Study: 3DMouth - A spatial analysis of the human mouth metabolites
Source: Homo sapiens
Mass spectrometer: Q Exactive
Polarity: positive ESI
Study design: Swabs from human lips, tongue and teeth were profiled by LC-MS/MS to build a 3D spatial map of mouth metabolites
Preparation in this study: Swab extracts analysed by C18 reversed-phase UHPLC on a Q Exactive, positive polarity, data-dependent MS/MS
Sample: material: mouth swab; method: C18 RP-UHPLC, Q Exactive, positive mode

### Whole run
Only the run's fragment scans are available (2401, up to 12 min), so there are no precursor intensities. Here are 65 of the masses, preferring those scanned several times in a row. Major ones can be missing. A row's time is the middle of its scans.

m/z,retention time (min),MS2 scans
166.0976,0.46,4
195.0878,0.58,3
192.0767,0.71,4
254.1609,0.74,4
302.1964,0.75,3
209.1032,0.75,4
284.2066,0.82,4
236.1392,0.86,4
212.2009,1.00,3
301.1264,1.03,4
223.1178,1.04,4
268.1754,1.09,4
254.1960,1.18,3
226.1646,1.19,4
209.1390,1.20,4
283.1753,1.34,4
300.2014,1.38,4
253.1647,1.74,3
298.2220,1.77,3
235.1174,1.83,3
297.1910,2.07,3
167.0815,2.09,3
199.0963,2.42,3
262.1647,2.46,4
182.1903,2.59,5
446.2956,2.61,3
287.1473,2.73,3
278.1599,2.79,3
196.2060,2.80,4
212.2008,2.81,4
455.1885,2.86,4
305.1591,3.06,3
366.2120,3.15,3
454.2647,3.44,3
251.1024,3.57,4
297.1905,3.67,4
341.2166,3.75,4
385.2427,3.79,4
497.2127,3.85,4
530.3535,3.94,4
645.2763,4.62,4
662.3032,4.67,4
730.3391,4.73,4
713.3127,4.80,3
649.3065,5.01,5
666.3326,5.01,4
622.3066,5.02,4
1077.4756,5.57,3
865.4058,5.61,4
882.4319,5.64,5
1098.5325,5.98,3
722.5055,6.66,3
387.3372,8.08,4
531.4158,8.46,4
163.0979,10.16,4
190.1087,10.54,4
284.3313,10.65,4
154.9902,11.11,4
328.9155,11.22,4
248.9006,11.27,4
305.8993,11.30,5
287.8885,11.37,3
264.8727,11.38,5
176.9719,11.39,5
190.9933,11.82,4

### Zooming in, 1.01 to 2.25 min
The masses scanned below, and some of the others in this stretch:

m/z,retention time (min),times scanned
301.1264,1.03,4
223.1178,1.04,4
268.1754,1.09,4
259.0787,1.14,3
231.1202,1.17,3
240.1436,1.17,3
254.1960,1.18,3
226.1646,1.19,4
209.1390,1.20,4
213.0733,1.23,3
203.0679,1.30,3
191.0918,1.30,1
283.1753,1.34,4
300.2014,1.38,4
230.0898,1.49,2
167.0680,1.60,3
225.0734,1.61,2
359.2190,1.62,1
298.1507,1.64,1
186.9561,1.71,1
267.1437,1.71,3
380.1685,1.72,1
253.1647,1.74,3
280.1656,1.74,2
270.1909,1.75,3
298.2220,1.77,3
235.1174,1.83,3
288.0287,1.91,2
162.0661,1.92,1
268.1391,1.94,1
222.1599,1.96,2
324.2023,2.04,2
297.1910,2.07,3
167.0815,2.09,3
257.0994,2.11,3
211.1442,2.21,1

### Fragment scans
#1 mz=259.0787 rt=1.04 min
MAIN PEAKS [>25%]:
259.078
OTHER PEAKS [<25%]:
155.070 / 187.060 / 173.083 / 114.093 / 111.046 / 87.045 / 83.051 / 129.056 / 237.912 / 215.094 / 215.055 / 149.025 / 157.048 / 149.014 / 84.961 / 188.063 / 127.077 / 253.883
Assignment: Composition C9H16NaO7+; not identified further. Another ion of the same compound would help confirm this.
Peak assignments: 259.078 C9H16NaO7+ (precursor) | 187.060 C8H11O5+ | 157.048 C5H10NaO4+ | 149.025 C8H5O3+ | 129.056 C6H9O3+

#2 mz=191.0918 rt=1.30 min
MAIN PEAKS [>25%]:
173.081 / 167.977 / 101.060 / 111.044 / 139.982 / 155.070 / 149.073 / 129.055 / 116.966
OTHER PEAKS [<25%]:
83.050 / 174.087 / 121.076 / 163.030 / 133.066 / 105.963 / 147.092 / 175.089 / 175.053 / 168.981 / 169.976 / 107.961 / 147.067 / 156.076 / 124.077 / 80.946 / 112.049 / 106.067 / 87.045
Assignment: C8H15O5+; most likely C8H14O5 as [M+H]+. No structure assigned.
Peak assignments: 129.055 C6H9O3+ (loss of C2H6O2) | 111.044 C6H7O2+ | 101.060 C5H9O2+ (loss of C3H6O3) | 83.050 C5H7O+
Chance of each structure for C8H14O5 [M+H]+: 6-(2-hydroxyethoxy)-6-oxohexanoic acid, O=C(O)CCCCC(=O)OCCO 37% | 5-(2-hydroxy-1,3-dioxolan-2-yl)pentanoic acid, O=C(O)CCCCC1(O)OCCO1 4% | other 59%

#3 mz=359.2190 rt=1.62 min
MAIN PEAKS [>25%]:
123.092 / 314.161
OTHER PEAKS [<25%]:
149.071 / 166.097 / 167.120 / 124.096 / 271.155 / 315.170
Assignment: Ion formula probably C18H27N6O2+.
Peak assignments: 314.161 C16H20N5O2+ (loss of C2H7N) | 271.155 C15H19N4O+ (loss of C3H8N2O) | 166.097 C8H12N3O+ | 149.071 C8H9N2O+ | 123.092 C7H11N2+

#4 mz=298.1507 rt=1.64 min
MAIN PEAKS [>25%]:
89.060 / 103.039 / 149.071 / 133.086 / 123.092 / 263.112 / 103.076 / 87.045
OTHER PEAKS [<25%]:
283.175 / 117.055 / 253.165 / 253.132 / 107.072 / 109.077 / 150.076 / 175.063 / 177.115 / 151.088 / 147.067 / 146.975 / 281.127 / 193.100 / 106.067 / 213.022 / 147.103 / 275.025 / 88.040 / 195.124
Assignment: Tentative formulas, best first: C12H20N5O4+ 0.30. Small ions: 123.092 C7H11N2+, 117.055 C5H9O3+, 103.039 C4H7O3+, 89.060 C4H9O2+, 88.040 C3H6NO2+, 87.045 C4H7O2+. Often a marker: 89.060 (polyethylene glycol unit); isomers are possible.

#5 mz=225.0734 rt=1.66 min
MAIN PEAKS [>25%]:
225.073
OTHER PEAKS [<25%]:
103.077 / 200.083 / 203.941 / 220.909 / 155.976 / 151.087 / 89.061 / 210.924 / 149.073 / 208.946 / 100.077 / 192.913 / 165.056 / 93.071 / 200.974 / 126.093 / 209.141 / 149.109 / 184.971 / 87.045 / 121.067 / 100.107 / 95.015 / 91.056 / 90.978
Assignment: Composition C9H14NaO5+; not identified further. Another ion of the same compound would help confirm this.

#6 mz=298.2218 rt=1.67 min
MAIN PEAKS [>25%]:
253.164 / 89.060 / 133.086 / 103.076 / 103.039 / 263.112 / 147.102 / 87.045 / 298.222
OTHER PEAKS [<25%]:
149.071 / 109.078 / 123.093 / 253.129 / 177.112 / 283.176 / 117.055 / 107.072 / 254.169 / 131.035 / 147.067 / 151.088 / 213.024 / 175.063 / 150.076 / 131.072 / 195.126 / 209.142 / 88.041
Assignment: Ion formula probably C13H32NO6+.
Peak assignments: 298.222 C13H32NO6+ (precursor) | 253.164 C11H25O6+ (loss of C2H7N) | 147.102 C7H15O3+ | 117.055 C5H9O3+ | 103.076 C5H11O2+ | 103.039 C4H7O3+ | 89.060 C4H9O2+

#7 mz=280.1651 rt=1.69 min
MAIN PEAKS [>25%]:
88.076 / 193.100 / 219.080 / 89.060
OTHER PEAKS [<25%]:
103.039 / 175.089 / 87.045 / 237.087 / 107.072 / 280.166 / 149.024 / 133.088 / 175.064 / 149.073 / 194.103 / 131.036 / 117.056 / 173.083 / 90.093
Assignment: Small ions: 103.039 C4H7O3+, 89.060 C4H9O2+, 88.076 C4H10NO+, 87.045 C4H7O2+. Often a marker: 89.060 (polyethylene glycol unit); isomers are possible.

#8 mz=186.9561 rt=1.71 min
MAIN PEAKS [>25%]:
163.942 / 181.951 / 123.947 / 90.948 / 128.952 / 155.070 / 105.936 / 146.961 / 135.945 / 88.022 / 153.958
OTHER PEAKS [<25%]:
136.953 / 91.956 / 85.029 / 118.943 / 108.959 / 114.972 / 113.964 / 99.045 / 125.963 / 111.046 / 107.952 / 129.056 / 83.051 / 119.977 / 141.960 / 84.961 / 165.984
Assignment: Likely inorganic or metal-containing ion.

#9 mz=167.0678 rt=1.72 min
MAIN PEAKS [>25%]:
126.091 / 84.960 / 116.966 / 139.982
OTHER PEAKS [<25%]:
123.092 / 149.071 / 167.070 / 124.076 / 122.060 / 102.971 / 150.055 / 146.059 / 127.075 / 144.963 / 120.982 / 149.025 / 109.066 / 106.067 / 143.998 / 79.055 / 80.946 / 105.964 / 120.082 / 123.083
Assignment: Not annotated.

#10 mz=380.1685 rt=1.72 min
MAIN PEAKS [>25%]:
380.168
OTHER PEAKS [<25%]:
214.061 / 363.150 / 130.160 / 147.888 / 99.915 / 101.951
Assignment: Ion formula probably C18H23N5NaO3+. Another ion of the same compound would help confirm this.

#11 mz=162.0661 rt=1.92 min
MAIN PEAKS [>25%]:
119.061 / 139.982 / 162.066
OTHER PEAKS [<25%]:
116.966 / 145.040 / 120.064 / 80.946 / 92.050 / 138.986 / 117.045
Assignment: C8H8N3O+; most likely C8H7N3O as [M+H]+. No structure assigned.
Peak assignments: 162.066 C8H8N3O+ (precursor) | 145.040 C8H5N2O+ (loss of NH3) | 119.061 C7H7N2+ (loss of HNCO) | 92.050 C6H6N+ (loss of C2H2N2O)

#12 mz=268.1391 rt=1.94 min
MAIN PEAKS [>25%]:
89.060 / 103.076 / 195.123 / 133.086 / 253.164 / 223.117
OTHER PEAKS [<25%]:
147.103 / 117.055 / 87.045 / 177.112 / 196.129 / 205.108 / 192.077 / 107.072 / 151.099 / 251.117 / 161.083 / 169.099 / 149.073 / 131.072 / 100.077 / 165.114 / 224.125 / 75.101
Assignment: C10H22NO7+; most likely C10H18O7 as [M+NH4]+. No structure assigned. Likely class: Carboxylic acids and derivatives.
Peak assignments: 223.117 C9H19O6+ (loss of CH3NO) | 205.108 C9H17O5+ (loss of CH5NO2) | 195.123 C8H19O5+ (loss of C2H3NO2) | 177.112 C8H17O4+ (loss of C2H5NO3) | 117.055 C5H9O3+ | 103.076 C5H11O2+ | 89.060 C4H9O2+ | 87.045 C4H7O2+

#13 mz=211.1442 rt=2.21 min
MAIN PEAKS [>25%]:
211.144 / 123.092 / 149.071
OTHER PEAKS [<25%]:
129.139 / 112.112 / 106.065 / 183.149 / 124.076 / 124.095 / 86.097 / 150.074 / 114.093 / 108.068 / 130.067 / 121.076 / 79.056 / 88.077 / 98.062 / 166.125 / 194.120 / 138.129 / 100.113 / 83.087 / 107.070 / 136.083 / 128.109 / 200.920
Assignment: C11H19N2O2+; most likely C11H18N2O2 as [M+H]+. No structure assigned.
Peak assignments: 211.144 C11H19N2O2+ (precursor) | 183.149 C10H19N2O+ (loss of CO) | 149.071 C8H9N2O+ | 138.129 C9H16N+ (loss of C2H3NO2) | 129.139 C7H17N2+ (loss of C4H2O2) | 124.076 C7H10NO+ (loss of C4H9NO) | 123.092 C7H11N2+ (loss of C4H8O2) | 121.076 C7H9N2+ (loss of C4H10O2) | 112.112 C7H14N+ (loss of C4H5NO2) | 106.065 C7H8N+ | 100.113 C6H14N+ | 88.077 C4H10NO+ | 86.097 C5H12N+ | 83.087 C6H11+
Chance of each structure for C11H18N2O2 [M+H]+: Cyclo(proline-leucine), CC(C)CC1NC(=O)C2CCCN2C1=O 15% | other 85%

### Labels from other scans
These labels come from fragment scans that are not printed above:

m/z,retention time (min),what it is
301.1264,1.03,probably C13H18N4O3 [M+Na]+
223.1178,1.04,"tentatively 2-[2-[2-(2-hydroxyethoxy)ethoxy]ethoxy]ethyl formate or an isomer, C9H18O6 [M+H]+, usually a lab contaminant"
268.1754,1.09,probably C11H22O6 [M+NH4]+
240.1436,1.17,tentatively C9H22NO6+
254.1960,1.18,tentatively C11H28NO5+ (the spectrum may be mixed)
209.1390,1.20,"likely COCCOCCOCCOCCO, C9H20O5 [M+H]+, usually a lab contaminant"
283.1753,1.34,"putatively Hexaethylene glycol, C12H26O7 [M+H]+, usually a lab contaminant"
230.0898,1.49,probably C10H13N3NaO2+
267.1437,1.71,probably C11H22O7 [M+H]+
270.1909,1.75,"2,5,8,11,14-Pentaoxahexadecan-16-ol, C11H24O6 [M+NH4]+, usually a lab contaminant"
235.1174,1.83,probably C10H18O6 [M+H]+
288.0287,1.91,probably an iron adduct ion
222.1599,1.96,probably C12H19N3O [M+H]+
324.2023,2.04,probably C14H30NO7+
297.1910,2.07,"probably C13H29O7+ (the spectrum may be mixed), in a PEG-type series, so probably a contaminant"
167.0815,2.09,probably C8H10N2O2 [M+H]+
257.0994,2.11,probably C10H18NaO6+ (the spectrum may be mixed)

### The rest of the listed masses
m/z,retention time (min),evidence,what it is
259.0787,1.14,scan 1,probably C9H16NaO7+
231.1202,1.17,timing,"probably [M+Na]+ of the molecule that gives 209.1390 (likely COCCOCCOCCOCCO), usually a lab contaminant"
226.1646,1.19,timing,"probably [M+NH4]+ of the molecule that gives 209.1390 (likely COCCOCCOCCOCCO), usually a lab contaminant"
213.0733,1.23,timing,probably [M+Na]+ of the molecule that gives 191.0918 (C8H14O5)
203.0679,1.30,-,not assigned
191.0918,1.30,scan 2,probably C8H14O5 [M+H]+
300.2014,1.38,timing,"probably [M+NH4]+ of the molecule that gives 283.1753 (putatively Hexaethylene glycol), usually a lab contaminant"
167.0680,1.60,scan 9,not assigned
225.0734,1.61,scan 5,probably C9H14NaO5+
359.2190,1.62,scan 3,tentatively C18H27N6O2+
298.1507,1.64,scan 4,not assigned
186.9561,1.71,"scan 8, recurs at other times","probably an inorganic or metal-containing ion (perhaps background, or a peak's tail)"
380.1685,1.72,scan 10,tentatively C18H23N5NaO3+
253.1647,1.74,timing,"probably [M+H]+ of the molecule that gives 270.1909 (2,5,8,11,14-Pentaoxahexadecan-16-ol), usually a lab contaminant"
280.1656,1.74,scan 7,not assigned
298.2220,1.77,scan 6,tentatively C13H32NO6+
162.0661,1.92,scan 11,probably C8H7N3O [M+H]+
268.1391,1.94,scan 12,probably C10H18O7 [M+NH4]+
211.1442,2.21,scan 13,probably C11H18N2O2 [M+H]+

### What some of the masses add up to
- At 1.20 min, 3 masses probably come from one molecule, likely COCCOCCOCCOCCO (C9H20O5), usually a lab contaminant: 209.1390 [M+H]+, 231.1202 [M+Na]+ and 226.1646 [M+NH4]+.
- At 1.30 min, 2 masses probably come from one molecule, C8H14O5: 191.0918 [M+H]+ and 213.0733 [M+Na]+.
- At 1.34 min, 2 masses probably come from one molecule, putatively Hexaethylene glycol (C12H26O7), usually a lab contaminant: 283.1753 [M+H]+ and 300.2014 [M+NH4]+.
- At 1.75 min, 2 masses probably come from one molecule, 2,5,8,11,14-Pentaoxahexadecan-16-ol (C11H24O6), usually a lab contaminant: 270.1909 [M+NH4]+ and 253.1647 [M+H]+.